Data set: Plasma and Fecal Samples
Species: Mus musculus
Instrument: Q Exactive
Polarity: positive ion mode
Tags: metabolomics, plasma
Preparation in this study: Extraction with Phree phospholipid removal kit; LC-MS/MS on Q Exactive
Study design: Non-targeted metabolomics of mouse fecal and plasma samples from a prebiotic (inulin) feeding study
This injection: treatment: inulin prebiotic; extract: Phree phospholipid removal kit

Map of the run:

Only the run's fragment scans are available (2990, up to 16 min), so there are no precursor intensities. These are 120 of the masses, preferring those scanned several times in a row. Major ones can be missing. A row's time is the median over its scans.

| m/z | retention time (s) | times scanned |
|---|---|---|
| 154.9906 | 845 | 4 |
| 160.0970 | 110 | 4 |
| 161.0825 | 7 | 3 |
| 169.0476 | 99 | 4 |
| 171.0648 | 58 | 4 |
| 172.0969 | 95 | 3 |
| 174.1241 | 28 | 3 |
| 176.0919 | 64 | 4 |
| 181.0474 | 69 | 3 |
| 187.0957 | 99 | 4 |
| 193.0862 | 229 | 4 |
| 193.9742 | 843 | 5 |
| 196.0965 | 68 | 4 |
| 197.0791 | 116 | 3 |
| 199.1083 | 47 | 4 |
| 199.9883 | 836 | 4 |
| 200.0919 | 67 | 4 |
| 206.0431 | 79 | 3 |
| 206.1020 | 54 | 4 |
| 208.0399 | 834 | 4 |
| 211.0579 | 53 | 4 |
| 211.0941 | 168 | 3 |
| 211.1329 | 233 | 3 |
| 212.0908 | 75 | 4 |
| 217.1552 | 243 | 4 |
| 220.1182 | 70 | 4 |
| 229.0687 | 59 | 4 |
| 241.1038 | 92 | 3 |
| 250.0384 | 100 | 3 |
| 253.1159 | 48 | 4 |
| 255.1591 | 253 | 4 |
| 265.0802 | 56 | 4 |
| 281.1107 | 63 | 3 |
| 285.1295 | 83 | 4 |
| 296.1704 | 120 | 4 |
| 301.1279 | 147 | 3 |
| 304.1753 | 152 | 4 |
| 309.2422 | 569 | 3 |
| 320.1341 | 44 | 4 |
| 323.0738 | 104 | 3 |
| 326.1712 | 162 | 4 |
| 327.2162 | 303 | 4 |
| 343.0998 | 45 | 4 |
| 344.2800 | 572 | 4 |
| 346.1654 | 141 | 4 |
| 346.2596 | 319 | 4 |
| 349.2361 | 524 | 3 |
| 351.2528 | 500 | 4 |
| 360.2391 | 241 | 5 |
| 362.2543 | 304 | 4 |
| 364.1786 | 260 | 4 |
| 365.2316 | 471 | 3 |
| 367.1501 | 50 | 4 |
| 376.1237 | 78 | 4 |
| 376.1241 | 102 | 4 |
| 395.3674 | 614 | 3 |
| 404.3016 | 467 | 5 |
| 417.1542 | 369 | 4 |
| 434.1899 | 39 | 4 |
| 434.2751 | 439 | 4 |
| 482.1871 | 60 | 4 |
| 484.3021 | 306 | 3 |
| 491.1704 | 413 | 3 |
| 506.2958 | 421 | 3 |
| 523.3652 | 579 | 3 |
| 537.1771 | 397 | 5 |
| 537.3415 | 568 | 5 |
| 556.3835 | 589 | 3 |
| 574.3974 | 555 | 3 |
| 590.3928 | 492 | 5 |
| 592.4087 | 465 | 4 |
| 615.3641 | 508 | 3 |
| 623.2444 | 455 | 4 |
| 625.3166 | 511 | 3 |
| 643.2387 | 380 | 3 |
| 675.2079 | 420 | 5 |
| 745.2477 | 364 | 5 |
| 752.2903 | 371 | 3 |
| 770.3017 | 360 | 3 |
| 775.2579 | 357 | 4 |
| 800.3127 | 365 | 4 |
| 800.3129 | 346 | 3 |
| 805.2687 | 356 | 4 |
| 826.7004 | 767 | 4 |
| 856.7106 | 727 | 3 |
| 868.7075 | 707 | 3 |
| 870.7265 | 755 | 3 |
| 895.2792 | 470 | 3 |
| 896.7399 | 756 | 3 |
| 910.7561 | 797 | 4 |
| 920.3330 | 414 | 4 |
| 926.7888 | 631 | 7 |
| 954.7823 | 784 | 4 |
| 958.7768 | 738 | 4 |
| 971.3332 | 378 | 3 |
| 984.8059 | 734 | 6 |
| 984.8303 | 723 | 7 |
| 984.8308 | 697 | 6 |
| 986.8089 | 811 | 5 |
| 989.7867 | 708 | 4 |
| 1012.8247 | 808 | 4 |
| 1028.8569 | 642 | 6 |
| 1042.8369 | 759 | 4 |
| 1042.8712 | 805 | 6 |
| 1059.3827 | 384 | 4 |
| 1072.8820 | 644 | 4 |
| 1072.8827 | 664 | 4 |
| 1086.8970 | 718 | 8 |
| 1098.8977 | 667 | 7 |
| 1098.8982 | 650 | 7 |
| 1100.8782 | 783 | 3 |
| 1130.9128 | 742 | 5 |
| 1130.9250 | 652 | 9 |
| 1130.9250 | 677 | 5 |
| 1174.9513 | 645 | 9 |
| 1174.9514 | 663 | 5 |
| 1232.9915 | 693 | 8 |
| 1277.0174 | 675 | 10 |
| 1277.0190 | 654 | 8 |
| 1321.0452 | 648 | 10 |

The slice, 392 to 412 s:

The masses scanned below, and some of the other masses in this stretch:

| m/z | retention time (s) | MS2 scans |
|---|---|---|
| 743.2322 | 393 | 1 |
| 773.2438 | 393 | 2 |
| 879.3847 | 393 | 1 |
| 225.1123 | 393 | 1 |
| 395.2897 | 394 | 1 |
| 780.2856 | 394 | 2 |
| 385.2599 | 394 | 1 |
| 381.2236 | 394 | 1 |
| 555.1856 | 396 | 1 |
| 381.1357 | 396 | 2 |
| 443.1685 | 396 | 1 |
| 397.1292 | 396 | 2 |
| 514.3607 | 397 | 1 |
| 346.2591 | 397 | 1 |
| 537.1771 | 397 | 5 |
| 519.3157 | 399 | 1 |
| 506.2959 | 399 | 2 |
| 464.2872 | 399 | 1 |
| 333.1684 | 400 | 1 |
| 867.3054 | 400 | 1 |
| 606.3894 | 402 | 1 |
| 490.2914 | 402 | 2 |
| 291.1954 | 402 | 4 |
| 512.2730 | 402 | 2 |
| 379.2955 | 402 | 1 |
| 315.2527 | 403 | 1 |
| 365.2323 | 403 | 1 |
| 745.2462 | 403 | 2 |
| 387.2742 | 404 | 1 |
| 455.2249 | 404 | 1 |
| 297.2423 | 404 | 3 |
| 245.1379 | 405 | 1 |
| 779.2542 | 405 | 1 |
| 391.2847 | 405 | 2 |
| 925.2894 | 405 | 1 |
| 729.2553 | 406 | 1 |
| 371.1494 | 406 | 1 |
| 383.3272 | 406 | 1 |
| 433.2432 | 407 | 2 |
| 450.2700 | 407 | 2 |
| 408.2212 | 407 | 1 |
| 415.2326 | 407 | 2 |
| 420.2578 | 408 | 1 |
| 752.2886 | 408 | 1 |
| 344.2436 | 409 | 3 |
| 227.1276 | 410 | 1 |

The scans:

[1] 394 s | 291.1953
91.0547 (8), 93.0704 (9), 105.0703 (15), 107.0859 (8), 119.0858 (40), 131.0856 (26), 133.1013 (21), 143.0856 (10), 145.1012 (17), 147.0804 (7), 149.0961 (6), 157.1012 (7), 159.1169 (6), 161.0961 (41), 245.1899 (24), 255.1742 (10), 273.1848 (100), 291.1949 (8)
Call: Ion formula C18H27O3+; adduct and structure open.
Assigned peaks: 91.0547: C7H7+ | 93.0704: C7H9+ loss of C11H18O3 | 105.0703: C8H9+ loss of C10H18O3 | 107.0859: C8H11+ loss of C10H16O3 | 119.0858: C9H11+ loss of C9H16O3 | 131.0856: C10H11+ loss of C8H16O3 | 133.1013: C10H13+ loss of C8H14O3 | 143.0856: C11H11+ loss of C7H16O3 | 145.1012: C11H13+ loss of C7H14O3 | 147.0804: C10H11O+ loss of C8H16O2 | 149.0961: C10H13O+ loss of C8H14O2 | 157.1012: C12H13+ loss of C6H14O3 | 159.1169: C12H15+ loss of C6H12O3 | 161.0961: C11H13O+ loss of C7H14O2 | 245.1899: C17H25O+ loss of CH2O2 | 255.1742: C18H23O+ loss of 2 H2O | 273.1848: C18H25O2+ loss of H2O | 291.1949: precursor

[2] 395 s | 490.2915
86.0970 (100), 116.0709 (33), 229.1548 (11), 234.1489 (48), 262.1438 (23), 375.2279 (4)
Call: Likely formula C26H39N3O6 ([M+H]+, ion C26H40N3O6+). Class: Carboxylic acids and derivatives.
Assigned peaks: 86.0970: C5H12N+ | 116.0709: C5H10NO2+ | 229.1548: C11H21N2O3+ | 234.1489: C14H20NO2+ | 262.1438: C15H20NO3+ | 375.2279: C21H31N2O4+ loss of C5H9NO2

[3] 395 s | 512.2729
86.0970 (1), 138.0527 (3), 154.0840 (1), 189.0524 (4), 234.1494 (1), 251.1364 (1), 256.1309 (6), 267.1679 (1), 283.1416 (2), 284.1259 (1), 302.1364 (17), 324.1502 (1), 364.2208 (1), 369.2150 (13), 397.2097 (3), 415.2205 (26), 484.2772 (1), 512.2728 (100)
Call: Elutes with scan 2, and the two masses fit one molecule, C26H39N3O6, as [M+H]+ there and [M+Na]+ here. The ion is then C26H39N3NaO6+.
Assigned peaks: 138.0527: C5H9NNaO2+ | 154.0840: C6H13NNaO2+ | 189.0524: C9H10NaO3+ | 251.1364: C11H20N2NaO3+ | 256.1309: C14H19NNaO2+ | 283.1416: C15H20N2NaO2+ | 284.1259: C15H19NNaO3+ | 364.2208: C17H31N3NaO4+ loss of C9H8O2 | 369.2150: C20H30N2NaO3+ loss of C6H9NO3 | 397.2097: C21H30N2NaO4+ loss of C5H9NO2 | 415.2205: C21H32N2NaO5+ loss of C5H7NO | 512.2728: precursor

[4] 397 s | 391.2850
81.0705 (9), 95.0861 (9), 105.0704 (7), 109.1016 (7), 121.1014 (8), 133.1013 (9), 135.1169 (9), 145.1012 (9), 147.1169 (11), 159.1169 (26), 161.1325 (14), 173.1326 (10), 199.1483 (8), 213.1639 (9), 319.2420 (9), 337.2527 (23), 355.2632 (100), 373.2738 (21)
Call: Likely formula C24H38O4 ([M+H]+, ion C24H39O4+). Class: Steroids and steroid derivatives.
Assigned peaks: 81.0705: C6H9+ | 95.0861: C7H11+ | 105.0704: C8H9+ | 109.1016: C8H13+ | 121.1014: C9H13+ | 133.1013: C10H13+ | 135.1169: C10H15+ | 145.1012: C11H13+ | 147.1169: C11H15+ | 159.1169: C12H15+ | 161.1325: C12H17+ | 173.1326: C13H17+ | 199.1483: C15H19+ loss of C9H20O4 | 213.1639: C16H21+ loss of C8H18O4 | 319.2420: C24H31+ | 337.2527: C24H33O+ loss of 3 H2O | 355.2632: C24H35O2+ loss of 2 H2O | 373.2738: C24H37O3+ loss of H2O
Candidates for C24H38O4 [M+H]+, with the chance of each: CC(CCC(=O)O)C1CCC2C3CC(=O)C4CC(O)CCC4(C)C3CCC12C 9% | 3beta,7beta-Dihydroxychol-5-en-24-oic Acid, CC(CCC(=O)O)C1CCC2C3C(O)C=C4CC(O)CCC4(C)C3CCC12C 5% | something else 86%

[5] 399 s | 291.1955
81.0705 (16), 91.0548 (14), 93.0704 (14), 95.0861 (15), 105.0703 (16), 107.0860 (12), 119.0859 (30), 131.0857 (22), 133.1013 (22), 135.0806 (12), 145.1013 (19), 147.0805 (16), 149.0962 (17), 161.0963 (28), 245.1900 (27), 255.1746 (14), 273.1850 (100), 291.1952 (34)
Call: Level 3: related to the [M+H]+ ion of 8-[3-oxo-2-[(E)-pent-2-enyl]cyclopenten-1-yl]octanoic acid, CCC=CCC1=C(CCCCCCCC(=O)O)CCC1=O, with -H2 (-2.0157 Da). So [M+H]+ of C18H26O3. Suggests two fewer hydrogens (one more ring or double bond). The scaffold is a hypothesis.
Assigned peaks: 81.0705: C6H9+ | 91.0548: C7H7+ | 93.0704: C7H9+ loss of C11H18O3 | 95.0861: C7H11+ loss of C11H16O3 | 105.0703: C8H9+ loss of C10H18O3 | 107.0860: C8H11+ loss of C10H16O3 | 119.0859: C9H11+ loss of C9H16O3 | 131.0857: C10H11+ loss of C8H16O3 | 133.1013: C10H13+ loss of C8H14O3 | 135.0806: C9H11O+ loss of C9H16O2 | 145.1013: C11H13+ loss of C7H14O3 | 147.0805: C10H11O+ loss of C8H16O2 | 149.0962: C10H13O+ loss of C8H14O2 | 161.0963: C11H13O+ loss of C7H14O2 | 245.1900: C17H25O+ loss of CH2O2 | 255.1746: C18H23O+ loss of 2 H2O | 273.1850: C18H25O2+ loss of H2O | 291.1952: precursor

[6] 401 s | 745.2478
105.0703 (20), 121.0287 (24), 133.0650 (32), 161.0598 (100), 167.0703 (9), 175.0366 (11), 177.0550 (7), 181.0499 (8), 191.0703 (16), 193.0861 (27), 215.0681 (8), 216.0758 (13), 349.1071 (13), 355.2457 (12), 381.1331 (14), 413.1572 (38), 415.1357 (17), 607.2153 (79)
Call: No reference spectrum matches. Ranked ion formulas (unconfirmed): C38H42NaO14+, score 0.22. Low-mass fragments fit 105.0703 C8H9+.

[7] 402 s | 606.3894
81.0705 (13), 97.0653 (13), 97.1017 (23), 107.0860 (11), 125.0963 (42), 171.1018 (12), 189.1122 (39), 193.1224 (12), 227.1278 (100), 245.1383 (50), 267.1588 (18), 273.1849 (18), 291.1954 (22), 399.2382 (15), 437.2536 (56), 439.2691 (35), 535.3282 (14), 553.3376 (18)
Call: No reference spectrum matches. No formula scored well. Low-mass fragments fit 171.1018 C9H15O3+, 125.0963 C8H13O+, 107.0860 C8H11+, 97.1017 C7H13+, 97.0653 C6H9O+, 81.0705 C6H9+.

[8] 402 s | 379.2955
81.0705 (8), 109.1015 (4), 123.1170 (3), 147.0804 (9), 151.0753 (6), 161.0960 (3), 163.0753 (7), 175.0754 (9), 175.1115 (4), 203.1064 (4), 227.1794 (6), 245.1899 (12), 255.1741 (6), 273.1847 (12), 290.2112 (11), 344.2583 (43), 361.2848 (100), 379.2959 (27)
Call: Likely formula C22H38N2O3 ([M+H]+, ion C22H39N2O3+).
Assigned peaks: 81.0705: C6H9+ | 147.0804: C10H11O+ | 151.0753: C9H11O2+ | 163.0753: C10H11O2+ | 175.0754: C11H11O2+ | 175.1115: C12H15O+ | 245.1899: C17H25O+ loss of C5H14N2O2 | 290.2112: C18H28NO2+ loss of C4H11NO | 344.2583: C22H34NO2+ loss of H2O + NH3 | 361.2848: C22H37N2O2+ loss of H2O | 379.2959: precursor

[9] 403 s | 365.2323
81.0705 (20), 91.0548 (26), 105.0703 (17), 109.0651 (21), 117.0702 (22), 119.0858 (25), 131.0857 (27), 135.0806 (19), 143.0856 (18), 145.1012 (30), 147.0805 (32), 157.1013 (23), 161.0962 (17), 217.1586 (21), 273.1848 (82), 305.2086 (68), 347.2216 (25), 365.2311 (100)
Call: Ion formula C21H33O5+; adduct and structure open.
Assigned peaks: 81.0705: C6H9+ | 91.0548: C7H7+ | 105.0703: C8H9+ | 109.0651: C7H9O+ | 117.0702: C9H9+ | 119.0858: C9H11+ | 131.0857: C10H11+ | 135.0806: C9H11O+ | 143.0856: C11H11+ | 145.1012: C11H13+ | 147.0805: C10H11O+ | 157.1013: C12H13+ | 161.0962: C11H13O+ | 217.1586: C15H21O+ loss of C6H12O4 | 273.1848: C18H25O2+ loss of C3H8O3 | 347.2216: C21H31O4+ loss of H2O | 365.2311: precursor

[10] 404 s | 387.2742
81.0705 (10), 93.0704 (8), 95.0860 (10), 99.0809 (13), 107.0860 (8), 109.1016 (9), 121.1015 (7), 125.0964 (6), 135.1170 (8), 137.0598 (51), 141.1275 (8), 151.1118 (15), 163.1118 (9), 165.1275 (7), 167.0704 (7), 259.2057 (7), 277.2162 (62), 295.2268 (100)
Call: Likely formula C21H38O6 ([M+H]+, ion C21H39O6+).
Assigned peaks: 81.0705: C6H9+ | 93.0704: C7H9+ | 95.0860: C7H11+ | 99.0809: C6H11O+ | 107.0860: C8H11+ | 109.1016: C8H13+ | 121.1015: C9H13+ | 125.0964: C8H13O+ | 135.1170: C10H15+ | 137.0598: C8H9O2+ | 141.1275: C9H17O+ | 151.1118: C10H15O+ | 163.1118: C11H15O+ | 165.1275: C11H17O+ | 167.0704: C9H11O3+ | 259.2057: C18H27O+ | 277.2162: C18H29O2+ | 295.2268: C18H31O3+ loss of C3H8O3

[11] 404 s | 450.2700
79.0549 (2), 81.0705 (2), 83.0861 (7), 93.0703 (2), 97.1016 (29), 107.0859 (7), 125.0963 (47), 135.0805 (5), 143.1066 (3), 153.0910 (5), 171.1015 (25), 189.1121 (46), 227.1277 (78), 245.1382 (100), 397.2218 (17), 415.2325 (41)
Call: Tentative composition C21H40NO9+.
Assigned peaks: 83.0861: C6H11+ | 97.1016: C7H13+ | 107.0859: C8H11+ | 125.0963: C8H13O+ | 135.0805: C9H11O+ | 153.0910: C9H13O2+ | 171.1015: C9H15O3+ | 189.1121: C9H17O4+ | 227.1277: C12H19O4+ | 245.1382: C12H21O5+ | 397.2218: C21H33O7+ loss of 2 H2O + NH3 | 415.2325: C21H35O8+ loss of H2O + NH3

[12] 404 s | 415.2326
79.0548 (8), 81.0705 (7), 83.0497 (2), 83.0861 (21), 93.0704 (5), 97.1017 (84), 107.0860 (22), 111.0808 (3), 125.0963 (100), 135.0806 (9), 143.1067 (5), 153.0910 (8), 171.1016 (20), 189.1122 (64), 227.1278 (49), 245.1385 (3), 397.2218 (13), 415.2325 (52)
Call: Ion formula C21H35O8+; adduct and structure open.
Assigned peaks: 79.0548: C6H7+ | 81.0705: C6H9+ | 83.0861: C6H11+ | 93.0704: C7H9+ | 97.1017: C7H13+ | 107.0860: C8H11+ | 125.0963: C8H13O+ | 135.0806: C9H11O+ | 143.1067: C8H15O2+ | 153.0910: C9H13O2+ | 171.1016: C9H15O3+ | 189.1122: C9H17O4+ | 227.1278: C12H19O4+ loss of C9H16O4 | 397.2218: C21H33O7+ loss of H2O | 415.2325: precursor

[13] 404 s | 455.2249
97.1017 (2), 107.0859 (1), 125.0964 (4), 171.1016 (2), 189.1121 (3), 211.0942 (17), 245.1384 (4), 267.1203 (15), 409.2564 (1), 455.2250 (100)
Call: Tentative composition C21H36NaO9+.
Assigned peaks: 97.1017: C7H13+ | 125.0964: C8H13O+ | 171.1016: C9H15O3+ | 189.1121: C9H17O4+ | 211.0942: C9H16NaO4+ | 245.1384: C12H21O5+ | 267.1203: C12H20NaO5+ loss of C9H16O4 | 455.2250: precursor

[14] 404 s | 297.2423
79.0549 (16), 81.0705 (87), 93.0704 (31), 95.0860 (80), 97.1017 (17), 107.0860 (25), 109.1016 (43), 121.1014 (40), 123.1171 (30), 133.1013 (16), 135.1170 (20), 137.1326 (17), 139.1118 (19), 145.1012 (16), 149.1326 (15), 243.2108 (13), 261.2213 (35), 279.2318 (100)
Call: Ion formula C18H33O3+; adduct and structure open.
Assigned peaks: 79.0549: C6H7+ | 81.0705: C6H9+ | 93.0704: C7H9+ | 95.0860: C7H11+ | 97.1017: C7H13+ | 107.0860: C8H11+ loss of C10H22O3 | 109.1016: C8H13+ loss of C10H20O3 | 121.1014: C9H13+ loss of C9H20O3 | 123.1171: C9H15+ loss of C9H18O3 | 133.1013: C10H13+ | 135.1170: C10H15+ loss of C8H18O3 | 137.1326: C10H17+ loss of C8H16O3 | 139.1118: C9H15O+ loss of C9H18O2 | 145.1012: C11H13+ | 149.1326: C11H17+ loss of C7H16O3 | 243.2108: C18H27+ loss of 3 H2O | 261.2213: C18H29O+ loss of 2 H2O | 279.2318: C18H31O2+ loss of H2O

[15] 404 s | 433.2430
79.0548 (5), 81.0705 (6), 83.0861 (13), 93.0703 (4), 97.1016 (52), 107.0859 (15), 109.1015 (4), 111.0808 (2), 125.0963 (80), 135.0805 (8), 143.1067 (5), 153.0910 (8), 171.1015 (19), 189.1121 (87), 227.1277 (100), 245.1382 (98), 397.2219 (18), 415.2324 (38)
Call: Tentative composition C21H37O9+.
Assigned peaks: 79.0548: C6H7+ | 81.0705: C6H9+ | 83.0861: C6H11+ | 93.0703: C7H9+ | 97.1016: C7H13+ | 107.0859: C8H11+ | 125.0963: C8H13O+ | 135.0805: C9H11O+ | 143.1067: C8H15O2+ | 153.0910: C9H13O2+ | 171.1015: C9H15O3+ | 189.1121: C9H17O4+ | 227.1277: C12H19O4+ | 245.1382: C12H21O5+ loss of C9H16O4 | 397.2219: C21H33O7+ loss of 2 H2O | 415.2324: C21H35O8+ loss of H2O

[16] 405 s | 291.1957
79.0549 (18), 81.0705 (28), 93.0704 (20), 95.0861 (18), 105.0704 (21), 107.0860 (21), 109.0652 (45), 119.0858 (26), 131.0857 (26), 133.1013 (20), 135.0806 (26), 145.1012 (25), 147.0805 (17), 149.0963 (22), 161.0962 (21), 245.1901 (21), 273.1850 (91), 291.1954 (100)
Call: Level 3: related to the [M+H]+ ion of 8-[3-oxo-2-[(E)-pent-2-enyl]cyclopenten-1-yl]octanoic acid, CCC=CCC1=C(CCCCCCCC(=O)O)CCC1=O, with -H2 (-2.0157 Da). Formula C18H26O3, [M+H]+. Probably two fewer hydrogens (one more ring or double bond); the site is not known. Treat the relationship as a lead only.
Assigned peaks: 79.0549: C6H7+ | 81.0705: C6H9+ | 93.0704: C7H9+ loss of C11H18O3 | 95.0861: C7H11+ loss of C11H16O3 | 105.0704: C8H9+ loss of C10H18O3 | 107.0860: C8H11+ loss of C10H16O3 | 109.0652: C7H9O+ loss of C11H18O2 | 119.0858: C9H11+ loss of C9H16O3 | 131.0857: C10H11+ loss of C8H16O3 | 133.1013: C10H13+ loss of C8H14O3 | 135.0806: C9H11O+ loss of C9H16O2 | 145.1012: C11H13+ loss of C7H14O3 | 147.0805: C10H11O+ loss of C8H16O2 | 149.0963: C10H13O+ loss of C8H14O2 | 161.0962: C11H13O+ loss of C7H14O2 | 245.1901: C17H25O+ loss of CH2O2 | 273.1850: C18H25O2+ loss of H2O | 291.1954: precursor

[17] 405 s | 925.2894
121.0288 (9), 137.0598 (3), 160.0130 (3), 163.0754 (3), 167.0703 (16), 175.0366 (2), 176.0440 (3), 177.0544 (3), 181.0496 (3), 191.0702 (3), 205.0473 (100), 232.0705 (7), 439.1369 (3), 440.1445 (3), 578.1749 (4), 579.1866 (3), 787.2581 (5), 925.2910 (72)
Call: Likely formula C47H50O18 ([M+Na]+, ion C47H50NaO18+). Another ion of the same compound would help confirm this.
Assigned peaks: 121.0288: C7H5O2+ | 167.0703: C9H11O3+ | 205.0473: C9H10NaO4+ | 787.2581: C40H44NaO15+ loss of C7H6O3 | 925.2910: precursor

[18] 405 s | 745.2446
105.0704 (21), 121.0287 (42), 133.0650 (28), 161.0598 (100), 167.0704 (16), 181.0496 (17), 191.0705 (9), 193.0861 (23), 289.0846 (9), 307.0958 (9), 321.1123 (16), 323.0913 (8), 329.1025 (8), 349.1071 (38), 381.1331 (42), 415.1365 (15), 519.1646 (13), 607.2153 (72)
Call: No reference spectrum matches. Ranked ion formulas (unconfirmed): C38H42NaO14+, score 0.11. Low-mass fragments fit 105.0704 C8H9+.

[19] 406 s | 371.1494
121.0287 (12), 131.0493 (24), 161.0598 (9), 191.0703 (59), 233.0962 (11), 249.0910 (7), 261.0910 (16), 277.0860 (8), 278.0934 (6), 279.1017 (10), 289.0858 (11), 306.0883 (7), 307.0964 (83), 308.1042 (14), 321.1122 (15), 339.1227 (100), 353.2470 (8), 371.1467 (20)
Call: Tentative composition C21H23O6+.
Assigned peaks: 121.0287: C7H5O2+ | 131.0493: C9H7O+ | 161.0598: C10H9O2+ | 191.0703: C11H11O3+ loss of C10H12O3 | 233.0962: C17H13O+ loss of C4H10O5 | 249.0910: C17H13O2+ loss of C4H10O4 | 261.0910: C18H13O2+ | 277.0860: C18H13O3+ | 279.1017: C18H15O3+ loss of C3H8O3 | 289.0858: C19H13O3+ | 307.0964: C19H15O4+ | 308.1042: C19H16O4+• | 321.1122: C20H17O4+ | 339.1227: C20H19O5+ loss of CH4O | 371.1467: precursor

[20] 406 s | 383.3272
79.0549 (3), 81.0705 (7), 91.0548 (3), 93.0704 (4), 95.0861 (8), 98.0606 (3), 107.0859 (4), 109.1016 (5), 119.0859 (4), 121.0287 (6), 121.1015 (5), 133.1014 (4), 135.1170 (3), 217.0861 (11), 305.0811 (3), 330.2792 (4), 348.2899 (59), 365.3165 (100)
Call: Likely formula C22H42N2O3 ([M+H]+, ion C22H43N2O3+).
Assigned peaks: 81.0705: C6H9+ | 93.0704: C7H9+ | 95.0861: C7H11+ | 109.1016: C8H13+ | 121.0287: C7H5O2+ | 121.1015: C9H13+ | 133.1014: C10H13+ | 348.2899: C22H38NO2+ loss of H2O + NH3 | 365.3165: C22H41N2O2+ loss of H2O

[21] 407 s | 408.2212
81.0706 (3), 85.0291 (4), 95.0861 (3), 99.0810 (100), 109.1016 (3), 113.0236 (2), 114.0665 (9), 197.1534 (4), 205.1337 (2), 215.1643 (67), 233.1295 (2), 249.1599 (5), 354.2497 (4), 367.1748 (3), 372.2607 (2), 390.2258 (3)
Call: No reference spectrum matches. No formula scored well. Low-mass fragments fit 114.0665 C4H8N3O+, 99.0810 C6H11O+.

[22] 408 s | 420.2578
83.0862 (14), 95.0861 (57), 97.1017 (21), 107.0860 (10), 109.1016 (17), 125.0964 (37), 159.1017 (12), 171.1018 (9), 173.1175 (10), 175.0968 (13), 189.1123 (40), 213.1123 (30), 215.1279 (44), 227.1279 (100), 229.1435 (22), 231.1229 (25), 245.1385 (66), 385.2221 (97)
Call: Tentative composition C20H38NO8+.
Assigned peaks: 83.0862: C6H11+ | 95.0861: C7H11+ | 97.1017: C7H13+ | 107.0860: C8H11+ | 109.1016: C8H13+ | 125.0964: C8H13O+ | 159.1017: C8H15O3+ | 171.1018: C9H15O3+ | 173.1175: C9H17O3+ | 175.0968: C8H15O4+ | 189.1123: C9H17O4+ | 213.1123: C11H17O4+ | 215.1279: C11H19O4+ | 227.1279: C12H19O4+ loss of C8H19NO4 | 229.1435: C12H21O4+ loss of C8H17NO4 | 231.1229: C11H19O5+ loss of C9H19NO3 | 245.1385: C12H21O5+ loss of C8H17NO3 | 385.2221: C20H33O7+ loss of H2O + NH3

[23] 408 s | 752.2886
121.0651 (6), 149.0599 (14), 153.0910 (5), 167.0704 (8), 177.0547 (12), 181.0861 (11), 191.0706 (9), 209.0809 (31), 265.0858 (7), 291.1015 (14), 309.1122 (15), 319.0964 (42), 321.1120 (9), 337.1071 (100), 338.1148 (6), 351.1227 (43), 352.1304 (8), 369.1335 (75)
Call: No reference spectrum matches. Ranked ion formulas (unconfirmed): C32H51NO17P+, score 0.27. Low-mass fragments fit 121.0651 C8H9O+.

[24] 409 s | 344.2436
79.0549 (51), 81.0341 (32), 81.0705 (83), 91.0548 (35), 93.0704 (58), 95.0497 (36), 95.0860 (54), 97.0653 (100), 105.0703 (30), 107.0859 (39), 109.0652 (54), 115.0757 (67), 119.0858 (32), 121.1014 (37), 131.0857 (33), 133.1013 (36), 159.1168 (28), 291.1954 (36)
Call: Likely formula C18H30O5 ([M+NH4]+, ion C18H34NO5+).
Assigned peaks: 79.0549: C6H7+ | 81.0341: C5H5O+ | 81.0705: C6H9+ | 91.0548: C7H7+ | 93.0704: C7H9+ | 95.0497: C6H7O+ | 95.0860: C7H11+ | 97.0653: C6H9O+ | 105.0703: C8H9+ | 107.0859: C8H11+ | 109.0652: C7H9O+ | 115.0757: C6H11O2+ | 119.0858: C9H11+ | 121.1014: C9H13+ | 131.0857: C10H11+ | 133.1013: C10H13+ | 159.1168: C12H15+ | 291.1954: C18H27O3+ loss of 2 H2O + NH3

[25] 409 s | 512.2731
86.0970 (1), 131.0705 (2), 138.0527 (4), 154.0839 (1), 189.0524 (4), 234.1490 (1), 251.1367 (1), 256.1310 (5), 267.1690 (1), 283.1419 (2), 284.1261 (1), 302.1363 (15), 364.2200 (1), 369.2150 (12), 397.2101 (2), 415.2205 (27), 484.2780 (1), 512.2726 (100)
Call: This mass peaks at the same time as that of scan 2, and the two masses fit one molecule, C26H39N3O6, as [M+H]+ there and [M+Na]+ here. The ion is then C26H39N3NaO6+.
Assigned peaks: 131.0705: C6H11O3+ | 138.0527: C5H9NNaO2+ | 154.0839: C6H13NNaO2+ | 189.0524: C9H10NaO3+ | 256.1310: C14H19NNaO2+ | 283.1419: C15H20N2NaO2+ | 284.1261: C15H19NNaO3+ | 369.2150: C20H30N2NaO3+ loss of C6H9NO3 | 397.2101: C21H30N2NaO4+ loss of C5H9NO2 | 415.2205: C21H32N2NaO5+ loss of C5H7NO | 512.2726: precursor

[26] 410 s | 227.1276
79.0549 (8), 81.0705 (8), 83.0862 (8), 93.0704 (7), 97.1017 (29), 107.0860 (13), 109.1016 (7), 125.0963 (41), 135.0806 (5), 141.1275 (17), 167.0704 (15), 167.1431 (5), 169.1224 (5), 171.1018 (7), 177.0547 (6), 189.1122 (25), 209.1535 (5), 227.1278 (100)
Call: Ion formula C12H19O4+; adduct and structure open. May be an in-source fragment.
Assigned peaks: 79.0549: C6H7+ loss of C6H12O4 | 81.0705: C6H9+ loss of C6H10O4 | 83.0862: C6H11+ loss of C6H8O4 | 93.0704: C7H9+ loss of C5H10O4 | 97.1017: C7H13+ loss of C5H6O4 | 107.0860: C8H11+ loss of C4H8O4 | 109.1016: C8H13+ loss of C4H6O4 | 125.0963: C8H13O+ loss of C4H6O3 | 135.0806: C9H11O+ loss of C3H8O3 | 141.1275: C9H17O+ loss of C3H2O3 | 167.0704: C9H11O3+ loss of C3H8O | 169.1224: C10H17O2+ loss of C2H2O2 | 171.1018: C9H15O3+ loss of C3H4O | 189.1122: C9H17O4+ loss of C3H2 | 227.1278: precursor

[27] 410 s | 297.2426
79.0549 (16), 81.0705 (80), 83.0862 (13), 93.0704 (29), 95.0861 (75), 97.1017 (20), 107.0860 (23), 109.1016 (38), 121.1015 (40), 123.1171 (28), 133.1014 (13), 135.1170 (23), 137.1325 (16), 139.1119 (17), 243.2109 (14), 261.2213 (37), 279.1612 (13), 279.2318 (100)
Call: Ion formula C18H33O3+; adduct and structure open.
Assigned peaks: 79.0549: C6H7+ | 81.0705: C6H9+ | 83.0862: C6H11+ | 93.0704: C7H9+ | 95.0861: C7H11+ | 97.1017: C7H13+ | 107.0860: C8H11+ loss of C10H22O3 | 109.1016: C8H13+ loss of C10H20O3 | 121.1015: C9H13+ loss of C9H20O3 | 123.1171: C9H15+ loss of C9H18O3 | 133.1014: C10H13+ | 135.1170: C10H15+ loss of C8H18O3 | 137.1325: C10H17+ loss of C8H16O3 | 139.1119: C9H15O+ loss of C9H18O2 | 243.2109: C18H27+ loss of 3 H2O | 261.2213: C18H29O+ loss of 2 H2O | 279.2318: C18H31O2+ loss of H2O

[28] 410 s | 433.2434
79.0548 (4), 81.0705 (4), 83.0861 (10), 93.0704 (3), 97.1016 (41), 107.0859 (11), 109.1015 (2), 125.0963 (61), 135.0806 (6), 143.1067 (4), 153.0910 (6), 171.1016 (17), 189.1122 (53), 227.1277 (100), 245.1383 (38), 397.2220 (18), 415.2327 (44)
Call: Probably not a sample metabolite as such: magnesium adduct ion, MgC18H39N3O5S+.

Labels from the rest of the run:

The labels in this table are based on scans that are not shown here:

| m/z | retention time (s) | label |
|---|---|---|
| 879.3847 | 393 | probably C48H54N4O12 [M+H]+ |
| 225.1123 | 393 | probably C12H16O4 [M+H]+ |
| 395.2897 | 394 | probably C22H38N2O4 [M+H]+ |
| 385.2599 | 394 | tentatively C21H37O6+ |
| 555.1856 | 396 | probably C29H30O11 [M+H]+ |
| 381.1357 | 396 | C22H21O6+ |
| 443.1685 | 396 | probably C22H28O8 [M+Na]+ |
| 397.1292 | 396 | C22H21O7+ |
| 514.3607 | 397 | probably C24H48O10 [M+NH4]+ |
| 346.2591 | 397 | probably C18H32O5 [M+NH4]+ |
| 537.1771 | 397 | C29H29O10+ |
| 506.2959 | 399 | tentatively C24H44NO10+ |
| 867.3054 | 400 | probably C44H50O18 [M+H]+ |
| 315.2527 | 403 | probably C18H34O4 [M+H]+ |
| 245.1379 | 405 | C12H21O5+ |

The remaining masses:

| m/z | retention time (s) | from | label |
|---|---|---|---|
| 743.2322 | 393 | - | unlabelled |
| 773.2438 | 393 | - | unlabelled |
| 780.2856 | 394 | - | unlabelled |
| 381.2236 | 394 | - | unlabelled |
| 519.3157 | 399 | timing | probably [M+Na]+ of the molecule that gives 514.3607 (C24H48O10) |
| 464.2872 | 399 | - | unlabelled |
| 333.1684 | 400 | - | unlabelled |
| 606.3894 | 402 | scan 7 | unlabelled |
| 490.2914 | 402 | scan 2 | probably C26H39N3O6 [M+H]+ |
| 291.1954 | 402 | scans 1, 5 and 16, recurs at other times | probably C18H26O3 [M+H]+ (perhaps background, or a peak's tail) |
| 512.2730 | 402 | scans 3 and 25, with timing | probably [M+Na]+ of the molecule that gives 490.2914 (C26H39N3O6) |
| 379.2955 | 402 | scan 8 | probably C22H38N2O3 [M+H]+ |
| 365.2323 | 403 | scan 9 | C21H33O5+ |
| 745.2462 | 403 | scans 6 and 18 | unlabelled |
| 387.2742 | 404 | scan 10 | probably C21H38O6 [M+H]+ |
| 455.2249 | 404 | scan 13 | tentatively C21H36NaO9+ |
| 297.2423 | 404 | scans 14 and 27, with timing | probably [M+H-H2O]+ of the molecule that gives 315.2527 (C18H34O4) |
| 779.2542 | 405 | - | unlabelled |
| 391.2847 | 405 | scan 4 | probably C24H38O4 [M+H]+ |
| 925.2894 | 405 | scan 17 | probably C47H50O18 [M+Na]+ |
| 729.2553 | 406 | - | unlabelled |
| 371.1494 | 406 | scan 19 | tentatively C21H23O6+ |
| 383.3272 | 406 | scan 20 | probably C22H42N2O3 [M+H]+ |
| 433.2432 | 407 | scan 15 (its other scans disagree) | tentatively C21H37O9+ |
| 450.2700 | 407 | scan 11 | tentatively C21H40NO9+ |
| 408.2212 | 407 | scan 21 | unlabelled |
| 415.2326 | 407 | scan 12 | C21H35O8+ |
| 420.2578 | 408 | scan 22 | tentatively C20H38NO8+ |
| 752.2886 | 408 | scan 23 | unlabelled |
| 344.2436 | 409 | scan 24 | probably C18H30O5 [M+NH4]+ |
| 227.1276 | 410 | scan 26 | C12H19O4+ |

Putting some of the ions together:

- At 397 s, 2 masses probably come from one molecule, C24H48O10: 514.3607 [M+NH4]+ and 519.3157 [M+Na]+.
- At 402 s, 2 masses probably come from one molecule, C26H39N3O6: 490.2914 [M+H]+ and 512.2730 [M+Na]+.
- At 403 s, 2 masses probably come from one molecule, C18H34O4: 315.2527 [M+H]+ and 297.2423 [M+H-H2O]+.